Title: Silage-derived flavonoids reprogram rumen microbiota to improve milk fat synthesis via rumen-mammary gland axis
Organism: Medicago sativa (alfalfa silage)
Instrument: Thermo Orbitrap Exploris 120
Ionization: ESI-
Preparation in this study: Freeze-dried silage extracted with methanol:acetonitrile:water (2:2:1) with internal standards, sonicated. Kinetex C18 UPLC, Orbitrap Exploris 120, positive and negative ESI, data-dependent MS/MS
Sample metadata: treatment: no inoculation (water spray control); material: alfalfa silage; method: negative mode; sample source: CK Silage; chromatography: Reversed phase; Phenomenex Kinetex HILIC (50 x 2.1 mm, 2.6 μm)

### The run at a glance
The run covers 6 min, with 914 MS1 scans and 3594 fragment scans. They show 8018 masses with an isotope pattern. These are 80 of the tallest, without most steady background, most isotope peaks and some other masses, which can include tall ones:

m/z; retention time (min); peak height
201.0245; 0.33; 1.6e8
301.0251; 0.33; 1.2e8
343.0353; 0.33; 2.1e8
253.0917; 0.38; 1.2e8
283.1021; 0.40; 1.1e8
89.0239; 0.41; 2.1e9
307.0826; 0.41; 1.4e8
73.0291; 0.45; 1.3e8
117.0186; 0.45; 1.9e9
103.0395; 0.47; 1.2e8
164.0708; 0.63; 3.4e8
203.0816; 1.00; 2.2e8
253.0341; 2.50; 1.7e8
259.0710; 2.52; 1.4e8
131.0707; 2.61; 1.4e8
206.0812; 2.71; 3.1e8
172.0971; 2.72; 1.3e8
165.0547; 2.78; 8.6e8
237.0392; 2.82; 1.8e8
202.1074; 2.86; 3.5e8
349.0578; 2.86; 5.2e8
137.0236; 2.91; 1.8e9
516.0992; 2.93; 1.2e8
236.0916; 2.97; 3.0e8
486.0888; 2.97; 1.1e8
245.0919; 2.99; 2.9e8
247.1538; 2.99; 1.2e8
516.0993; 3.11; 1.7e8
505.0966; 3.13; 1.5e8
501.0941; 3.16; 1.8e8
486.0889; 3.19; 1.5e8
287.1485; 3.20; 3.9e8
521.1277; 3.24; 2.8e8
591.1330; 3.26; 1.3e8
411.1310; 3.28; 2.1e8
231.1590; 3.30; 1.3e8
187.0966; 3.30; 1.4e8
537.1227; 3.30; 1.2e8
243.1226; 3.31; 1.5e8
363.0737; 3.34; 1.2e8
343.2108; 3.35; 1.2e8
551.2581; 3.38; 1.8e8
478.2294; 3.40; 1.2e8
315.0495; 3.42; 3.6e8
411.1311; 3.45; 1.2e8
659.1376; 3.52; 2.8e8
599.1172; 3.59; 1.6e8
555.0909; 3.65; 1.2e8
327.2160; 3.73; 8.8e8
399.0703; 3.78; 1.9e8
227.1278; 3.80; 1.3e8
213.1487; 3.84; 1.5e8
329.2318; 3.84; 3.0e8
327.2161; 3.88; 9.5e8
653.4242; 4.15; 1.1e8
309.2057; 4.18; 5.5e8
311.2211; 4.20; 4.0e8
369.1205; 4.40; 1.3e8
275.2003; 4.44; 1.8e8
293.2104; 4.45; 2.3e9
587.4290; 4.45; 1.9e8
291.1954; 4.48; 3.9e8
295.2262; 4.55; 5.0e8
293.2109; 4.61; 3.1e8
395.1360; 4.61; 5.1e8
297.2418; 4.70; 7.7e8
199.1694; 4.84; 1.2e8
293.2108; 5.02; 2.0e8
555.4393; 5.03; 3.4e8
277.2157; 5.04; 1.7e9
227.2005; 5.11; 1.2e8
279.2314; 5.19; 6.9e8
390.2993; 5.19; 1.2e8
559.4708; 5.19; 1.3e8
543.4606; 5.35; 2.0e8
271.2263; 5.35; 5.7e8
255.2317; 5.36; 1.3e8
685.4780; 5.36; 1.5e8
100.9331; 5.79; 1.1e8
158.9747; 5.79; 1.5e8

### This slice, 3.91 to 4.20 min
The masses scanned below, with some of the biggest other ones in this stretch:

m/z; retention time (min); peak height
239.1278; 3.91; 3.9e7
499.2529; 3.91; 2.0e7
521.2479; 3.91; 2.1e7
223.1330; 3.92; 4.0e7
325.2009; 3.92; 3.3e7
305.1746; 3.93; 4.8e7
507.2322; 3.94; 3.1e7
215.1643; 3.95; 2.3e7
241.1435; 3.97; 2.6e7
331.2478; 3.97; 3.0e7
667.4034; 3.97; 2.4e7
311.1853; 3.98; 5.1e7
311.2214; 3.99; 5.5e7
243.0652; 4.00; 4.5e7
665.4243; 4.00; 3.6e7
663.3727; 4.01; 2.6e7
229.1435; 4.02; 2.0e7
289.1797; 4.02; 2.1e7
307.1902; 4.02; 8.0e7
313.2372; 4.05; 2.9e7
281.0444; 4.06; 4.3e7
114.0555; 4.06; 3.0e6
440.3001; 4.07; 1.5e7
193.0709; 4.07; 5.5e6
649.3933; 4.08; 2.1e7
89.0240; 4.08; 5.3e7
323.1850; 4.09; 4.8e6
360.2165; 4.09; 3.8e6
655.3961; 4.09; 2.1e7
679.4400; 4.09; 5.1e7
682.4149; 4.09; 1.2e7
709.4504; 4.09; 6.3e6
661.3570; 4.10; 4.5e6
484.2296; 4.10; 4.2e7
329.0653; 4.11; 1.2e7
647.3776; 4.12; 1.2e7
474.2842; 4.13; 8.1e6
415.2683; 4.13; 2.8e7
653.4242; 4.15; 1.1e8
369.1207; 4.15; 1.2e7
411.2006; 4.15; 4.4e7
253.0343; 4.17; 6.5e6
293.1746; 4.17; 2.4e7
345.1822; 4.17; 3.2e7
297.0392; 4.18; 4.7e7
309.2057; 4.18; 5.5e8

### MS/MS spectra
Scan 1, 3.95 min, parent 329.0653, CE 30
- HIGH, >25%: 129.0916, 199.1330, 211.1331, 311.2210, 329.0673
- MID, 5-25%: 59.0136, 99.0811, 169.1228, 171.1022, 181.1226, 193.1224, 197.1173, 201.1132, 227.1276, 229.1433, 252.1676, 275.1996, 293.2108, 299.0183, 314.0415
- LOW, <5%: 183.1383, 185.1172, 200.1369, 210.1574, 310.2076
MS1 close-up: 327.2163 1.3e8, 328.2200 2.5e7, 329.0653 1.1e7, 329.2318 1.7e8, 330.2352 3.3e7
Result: Composition C17H13O7-; not identified further. The spectrum may be mixed.

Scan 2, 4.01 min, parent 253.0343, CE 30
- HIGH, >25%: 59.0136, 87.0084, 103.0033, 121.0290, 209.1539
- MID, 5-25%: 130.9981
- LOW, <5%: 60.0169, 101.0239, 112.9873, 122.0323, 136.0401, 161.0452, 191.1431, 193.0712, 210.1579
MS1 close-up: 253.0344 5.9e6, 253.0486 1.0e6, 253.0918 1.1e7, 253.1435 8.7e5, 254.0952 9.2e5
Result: Peaks explained: 121.0290 C7H5O2-, 103.0033 C3H3O4-, 87.0084 C3H3O3-, 59.0136 C2H3O2-. [M-H]- of C11H10O7; best candidate, uncertain: Benzoyl meso-tartaric acid, O=C(OC(C(=O)O)C(O)C(=O)O)c1ccccc1. Class: Benzene and substituted derivatives. The spectrum may be mixed.
Possible structures for C11H10O7 [M-H]- (probability): 0.66 Benzoyl meso-tartaric acid, O=C(OC(C(=O)O)C(O)C(=O)O)c1ccccc1; 0.08 4-benzoyloxy-2,3-dihydroxy-4-oxobutanoic acid, O=C(OC(=O)C(O)C(O)C(=O)O)c1ccccc1; 0.26 not listed

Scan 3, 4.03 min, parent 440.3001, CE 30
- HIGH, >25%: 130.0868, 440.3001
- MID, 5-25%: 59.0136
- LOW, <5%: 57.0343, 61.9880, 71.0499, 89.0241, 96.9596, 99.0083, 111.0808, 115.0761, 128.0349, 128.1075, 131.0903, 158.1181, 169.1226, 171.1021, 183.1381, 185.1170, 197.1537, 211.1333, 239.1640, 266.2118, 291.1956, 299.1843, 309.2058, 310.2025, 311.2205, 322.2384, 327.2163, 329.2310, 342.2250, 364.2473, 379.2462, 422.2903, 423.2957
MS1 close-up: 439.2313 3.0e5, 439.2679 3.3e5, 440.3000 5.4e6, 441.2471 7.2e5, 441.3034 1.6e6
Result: C24H42NO6-; most likely C24H43NO6 as [M-H]-. No structure assigned. Class: Carboxylic acids and derivatives.

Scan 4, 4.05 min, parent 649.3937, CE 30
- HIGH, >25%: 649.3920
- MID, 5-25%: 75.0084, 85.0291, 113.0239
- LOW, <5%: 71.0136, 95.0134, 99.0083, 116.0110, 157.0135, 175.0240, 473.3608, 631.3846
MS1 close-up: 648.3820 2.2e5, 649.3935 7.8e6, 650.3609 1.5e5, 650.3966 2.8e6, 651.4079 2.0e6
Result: Fragments: 113.0239 C5H5O3-, 85.0291 C4H5O2-, 75.0084 C2H3O3-. C36H57O10-; most likely C36H58O10 as [M-H]-. No structure assigned. Class: Prenol lipids.
Possible structures for C36H58O10 [M-H]- (probability): 0.24 soyasapogenol A 3-O-beta-glucuronide, CC1(C)CC2C3=CCC4C5(C)CCC(OC6OC(C(=O)O)C(O)C(O)C6O)C(C)(CO)C5CCC4(C)C3(C)CCC2(C)C(O)C1O; 0.05 CC1(C)CCC2(CO)C(O)CC3(C)C(=CCC4C5(C)CCC(OC6OC(C(=O)O)C(O)C(O)C6O)C(C)(CO)C5CCC43C)C2C1; 0.71 not listed

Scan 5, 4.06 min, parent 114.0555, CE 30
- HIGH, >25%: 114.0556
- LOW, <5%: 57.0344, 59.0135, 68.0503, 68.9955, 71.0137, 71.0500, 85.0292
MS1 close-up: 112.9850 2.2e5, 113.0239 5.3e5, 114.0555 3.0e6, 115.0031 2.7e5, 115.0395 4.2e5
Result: Precursor loses HNCO to 71.0500, CH2O2 to 68.0503. Assigned ions: 85.0292 C4H5O2-, 71.0500 C4H7O-, 71.0137 C3H3O2-, 68.0503 C4H6N-, 59.0135 C2H3O2-, 57.0344 C3H5O-. Composition C5H8NO2-; not identified further. Class: Carboxylic acids and derivatives.

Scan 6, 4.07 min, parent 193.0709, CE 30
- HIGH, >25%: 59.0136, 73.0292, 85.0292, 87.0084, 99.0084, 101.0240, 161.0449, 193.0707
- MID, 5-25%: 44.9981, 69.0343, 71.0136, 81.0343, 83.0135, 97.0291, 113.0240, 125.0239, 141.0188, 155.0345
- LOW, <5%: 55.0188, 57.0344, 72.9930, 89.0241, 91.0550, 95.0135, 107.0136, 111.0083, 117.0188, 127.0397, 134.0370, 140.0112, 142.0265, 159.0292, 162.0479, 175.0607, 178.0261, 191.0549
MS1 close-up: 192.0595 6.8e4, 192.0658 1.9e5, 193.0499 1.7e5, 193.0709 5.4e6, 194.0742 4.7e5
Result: The precursor loses CH4O (methanol) to 161.0449. Formula C7H14O6, ion [M-H]-. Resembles Quebrachitol (COC1C(O)C(O)C(O)C(O)C1O) but not peak for peak; possibly an isomer. Stereochemistry is not determined.

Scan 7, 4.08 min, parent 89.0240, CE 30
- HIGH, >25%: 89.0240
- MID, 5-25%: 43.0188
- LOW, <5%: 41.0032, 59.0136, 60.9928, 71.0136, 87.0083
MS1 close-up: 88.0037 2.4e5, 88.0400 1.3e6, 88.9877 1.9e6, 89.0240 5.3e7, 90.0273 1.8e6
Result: Fragment formulas: 71.0136 C3H3O2-, 60.9928 CHO3-, 43.0188 C2H3O-, 41.0032 C2HO-. Composition C3H5O3-; not identified further. May be an in-source fragment.

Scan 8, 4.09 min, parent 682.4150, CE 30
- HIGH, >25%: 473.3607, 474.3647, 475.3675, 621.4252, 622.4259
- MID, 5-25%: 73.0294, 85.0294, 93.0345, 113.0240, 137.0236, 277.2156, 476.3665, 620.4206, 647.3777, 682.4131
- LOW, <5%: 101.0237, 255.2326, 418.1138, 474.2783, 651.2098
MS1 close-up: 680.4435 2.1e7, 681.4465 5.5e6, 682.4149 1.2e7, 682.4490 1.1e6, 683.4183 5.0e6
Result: Low-mass fragments fit 113.0240 C5H5O3-, 93.0345 C6H5O-, 85.0294 C4H5O2-, 73.0294 C3H5O2-.

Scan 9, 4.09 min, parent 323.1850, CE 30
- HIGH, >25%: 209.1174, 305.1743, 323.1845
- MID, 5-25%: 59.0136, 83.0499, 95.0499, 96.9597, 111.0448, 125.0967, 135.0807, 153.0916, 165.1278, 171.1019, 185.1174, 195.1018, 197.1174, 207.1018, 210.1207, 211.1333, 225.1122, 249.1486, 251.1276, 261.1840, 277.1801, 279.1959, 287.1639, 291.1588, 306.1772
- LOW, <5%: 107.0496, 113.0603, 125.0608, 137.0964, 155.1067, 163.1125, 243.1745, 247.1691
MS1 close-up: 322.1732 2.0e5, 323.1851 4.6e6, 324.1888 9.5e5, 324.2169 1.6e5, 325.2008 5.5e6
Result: Assigned product ions: 305.1743 C18H25O4-, 287.1639 C18H23O3-, 225.1122 C12H17O4-, 209.1174 C12H17O3-, 165.1278 C11H17O-, 125.0967 C8H13O-. Composition C18H27O5-; not identified further.

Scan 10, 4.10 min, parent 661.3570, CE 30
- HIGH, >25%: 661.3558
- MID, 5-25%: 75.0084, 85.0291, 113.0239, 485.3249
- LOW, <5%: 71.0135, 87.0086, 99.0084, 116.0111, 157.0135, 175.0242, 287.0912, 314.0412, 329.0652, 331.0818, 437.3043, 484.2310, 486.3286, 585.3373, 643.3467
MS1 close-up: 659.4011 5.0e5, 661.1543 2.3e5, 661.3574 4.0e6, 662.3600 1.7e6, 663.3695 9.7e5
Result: Fragments: 485.3249 C30H45O5-, 113.0239 C5H5O3-, 85.0291 C4H5O2-, 75.0084 C2H3O3-. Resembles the [M-H]- spectrum of Olean-12-en-28-oic acid, 3-(beta-D-glucopyranuronosyloxy)-23-hydroxy-, (3beta,5xi,9xi,18xi)- (CC1(C)CCC2(C(=O)O)CCC3(C)C(=CCC4C5(C)CCC(OC6OC(C(=O)O)C(O)C(O)C6O)C(C)(CO)C5CCC43C)C2C1, m/z 647.3801); the precursor differs by +O -H2. Ion C36H53O11-, neutral C36H54O11. Probably CH2 oxidized to a carbonyl; the site is not known. The scaffold is a hypothesis.

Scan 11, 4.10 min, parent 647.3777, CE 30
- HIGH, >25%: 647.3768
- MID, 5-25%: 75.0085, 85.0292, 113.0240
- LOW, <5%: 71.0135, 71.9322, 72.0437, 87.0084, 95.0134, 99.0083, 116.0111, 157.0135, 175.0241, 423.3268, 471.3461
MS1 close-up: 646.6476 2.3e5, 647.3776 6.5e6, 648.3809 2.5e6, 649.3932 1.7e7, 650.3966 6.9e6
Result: Fragments: 113.0240 C5H5O3-, 85.0292 C4H5O2-. [M-H]- of C36H56O10. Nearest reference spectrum Olean-12-en-28-oic acid, 3-(beta-D-glucopyranuronosyloxy)-23-hydroxy-, (3beta,5xi,9xi,18xi)-, CC1(C)CCC2(C(=O)O)CCC3(C)C(=CCC4C5(C)CCC(OC6OC(C(=O)O)C(O)C(O)C6O)C(C)(CO)C5CCC43C)C2C1; the fit is partial, so an isomer is as likely.

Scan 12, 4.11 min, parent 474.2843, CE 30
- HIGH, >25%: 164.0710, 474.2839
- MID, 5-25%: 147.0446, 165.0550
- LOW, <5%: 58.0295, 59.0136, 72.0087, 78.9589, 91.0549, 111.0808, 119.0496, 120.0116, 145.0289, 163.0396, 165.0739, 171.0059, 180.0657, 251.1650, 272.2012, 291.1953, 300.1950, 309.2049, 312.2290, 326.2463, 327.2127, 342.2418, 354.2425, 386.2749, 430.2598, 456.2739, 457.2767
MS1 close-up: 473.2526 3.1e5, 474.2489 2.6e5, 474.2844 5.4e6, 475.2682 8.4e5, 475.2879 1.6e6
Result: Peaks explained: 165.0550 C9H9O3-, 164.0710 C9H10NO2-. C27H40NO6-; most likely C27H41NO6 as [M-H]-. No structure assigned.

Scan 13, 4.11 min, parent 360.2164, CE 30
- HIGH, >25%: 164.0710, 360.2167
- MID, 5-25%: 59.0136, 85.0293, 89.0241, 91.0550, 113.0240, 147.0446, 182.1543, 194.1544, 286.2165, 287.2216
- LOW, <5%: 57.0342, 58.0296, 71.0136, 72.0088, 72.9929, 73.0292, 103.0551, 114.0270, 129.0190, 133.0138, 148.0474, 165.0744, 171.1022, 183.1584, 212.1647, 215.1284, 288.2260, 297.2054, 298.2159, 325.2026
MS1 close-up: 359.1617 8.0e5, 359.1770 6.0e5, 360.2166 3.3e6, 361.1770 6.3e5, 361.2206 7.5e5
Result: Peaks explained: 182.1543 C11H20NO-, 164.0710 C9H10NO2-, 147.0446 C9H7O2-, 113.0240 C5H5O3-, 91.0550 C7H7-, 59.0136 C2H3O2-. C21H30NO4-; most likely C21H31NO4 as [M-H]-. No structure assigned.

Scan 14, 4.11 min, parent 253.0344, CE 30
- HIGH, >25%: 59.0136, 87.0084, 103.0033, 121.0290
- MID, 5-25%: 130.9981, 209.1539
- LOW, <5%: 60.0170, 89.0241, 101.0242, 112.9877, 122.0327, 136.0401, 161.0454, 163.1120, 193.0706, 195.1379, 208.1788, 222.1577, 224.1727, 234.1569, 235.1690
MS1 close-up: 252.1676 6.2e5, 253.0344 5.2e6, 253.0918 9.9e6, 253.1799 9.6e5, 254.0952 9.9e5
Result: Assigned product ions: 130.9981 C4H3O5-, 121.0290 C7H5O2-, 103.0033 C3H3O4-, 87.0084 C3H3O3-, 59.0136 C2H3O2-. Composition C11H9O7-; not identified further.

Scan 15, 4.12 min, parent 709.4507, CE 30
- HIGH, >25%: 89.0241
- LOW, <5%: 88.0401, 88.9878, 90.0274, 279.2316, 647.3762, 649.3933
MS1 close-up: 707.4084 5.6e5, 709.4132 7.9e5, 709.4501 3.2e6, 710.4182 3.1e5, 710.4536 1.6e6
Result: Low-mass fragments fit 89.0241 C3H5O3-. Often a marker: 89.0241 (lactate); isomers are possible. Formula candidates: C39H65O11- 0.89; C40H61N4O7- 0.10. The first would be C39H66O11 as [M-H]-.

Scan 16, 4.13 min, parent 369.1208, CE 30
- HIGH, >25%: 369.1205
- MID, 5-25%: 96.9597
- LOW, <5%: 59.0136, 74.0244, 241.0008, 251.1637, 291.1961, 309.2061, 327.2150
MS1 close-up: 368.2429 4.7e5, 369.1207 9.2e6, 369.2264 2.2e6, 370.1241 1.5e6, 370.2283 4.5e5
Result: Peaks explained: 241.0008 C6H9O8S-, 96.9597 HO4S-, 59.0136 C2H3O2-. C14H25O9S-; most likely C14H26O9S as [M-H]-. No structure assigned.
Possible structures for C14H26O9S [M-H]- (probability): 0.09 C=CC(CCCCC)OC1OC(CO)C(O)C(OS(=O)(=O)O)C1O (in silico); 0.06 C=CC(CCCCC)OC1OC(COS(=O)(=O)O)C(O)C(O)C1O; 0.04 C=CCCCCCCOC1OC(COS(=O)(=O)O)C(O)C(O)C1O; 0.03 C=CC(CCCCC)OC1OC(CO)C(O)C(O)C1OS(=O)(=O)O (in silico); 0.78 not listed

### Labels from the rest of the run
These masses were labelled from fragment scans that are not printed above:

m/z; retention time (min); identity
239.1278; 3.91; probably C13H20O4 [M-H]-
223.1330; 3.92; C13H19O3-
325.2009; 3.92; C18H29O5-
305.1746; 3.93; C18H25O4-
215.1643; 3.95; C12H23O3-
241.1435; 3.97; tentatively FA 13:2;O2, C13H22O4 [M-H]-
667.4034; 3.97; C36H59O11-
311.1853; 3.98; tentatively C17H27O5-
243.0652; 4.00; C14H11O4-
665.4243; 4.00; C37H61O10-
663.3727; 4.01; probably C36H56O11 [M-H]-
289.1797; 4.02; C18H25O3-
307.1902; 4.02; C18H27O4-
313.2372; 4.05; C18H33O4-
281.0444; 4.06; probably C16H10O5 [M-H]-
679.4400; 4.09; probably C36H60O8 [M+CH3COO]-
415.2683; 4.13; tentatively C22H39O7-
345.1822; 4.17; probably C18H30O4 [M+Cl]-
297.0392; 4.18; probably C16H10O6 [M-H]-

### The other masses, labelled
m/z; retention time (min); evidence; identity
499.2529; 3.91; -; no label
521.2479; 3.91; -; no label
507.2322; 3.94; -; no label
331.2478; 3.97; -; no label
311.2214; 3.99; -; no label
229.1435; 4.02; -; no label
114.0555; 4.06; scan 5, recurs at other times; C5H8NO2- (perhaps background, or a peak's tail)
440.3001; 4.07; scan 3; probably C24H43NO6 [M-H]-
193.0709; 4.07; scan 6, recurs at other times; tentatively Quebrachitol or an isomer, C7H14O6 [M-H]- (perhaps background, or a peak's tail)
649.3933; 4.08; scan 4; probably C36H58O10 [M-H]-
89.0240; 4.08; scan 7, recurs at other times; C3H5O3- (perhaps background, or a peak's tail)
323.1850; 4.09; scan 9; C18H27O5-
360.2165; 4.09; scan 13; probably C21H31NO4 [M-H]-
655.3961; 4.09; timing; probably [M+Cl]- of the molecule that gives 679.4400 (C36H60O8)
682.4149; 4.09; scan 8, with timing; probably [M+NO3]- of the molecule that gives 679.4400 (C36H60O8)
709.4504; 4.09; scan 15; no label
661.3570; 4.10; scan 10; probably C36H54O11 [M-H]-
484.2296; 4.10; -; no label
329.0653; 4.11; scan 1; probably C17H13O7- (the spectrum may be mixed)
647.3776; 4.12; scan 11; tentatively Olean-12-en-28-oic acid, 3-(beta-D-glucopyranuronosyloxy)-23-hydroxy-, (3beta,5xi,9xi,18xi)- or an isomer, C36H56O10 [M-H]-
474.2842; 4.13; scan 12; probably C27H41NO6 [M-H]-
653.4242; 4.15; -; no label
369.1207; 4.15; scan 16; probably C14H26O9S [M-H]-
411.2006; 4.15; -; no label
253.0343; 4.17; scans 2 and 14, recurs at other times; tentatively Benzoyl meso-tartaric acid, C11H10O7 [M-H]- (the spectrum may be mixed) (perhaps background, or a peak's tail)
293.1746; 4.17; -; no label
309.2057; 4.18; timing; probably [M-H]- of the molecule that gives 345.1822 (C18H30O4)

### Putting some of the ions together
- At 4.09 min, 3 masses probably come from one molecule, C36H60O8: 679.4400 [M+CH3COO]-, 655.3961 [M+Cl]- and 682.4149 [M+NO3]-.
- At 4.17 min, 2 masses probably come from one molecule, C18H30O4: 345.1822 [M+Cl]- and 309.2057 [M-H]-.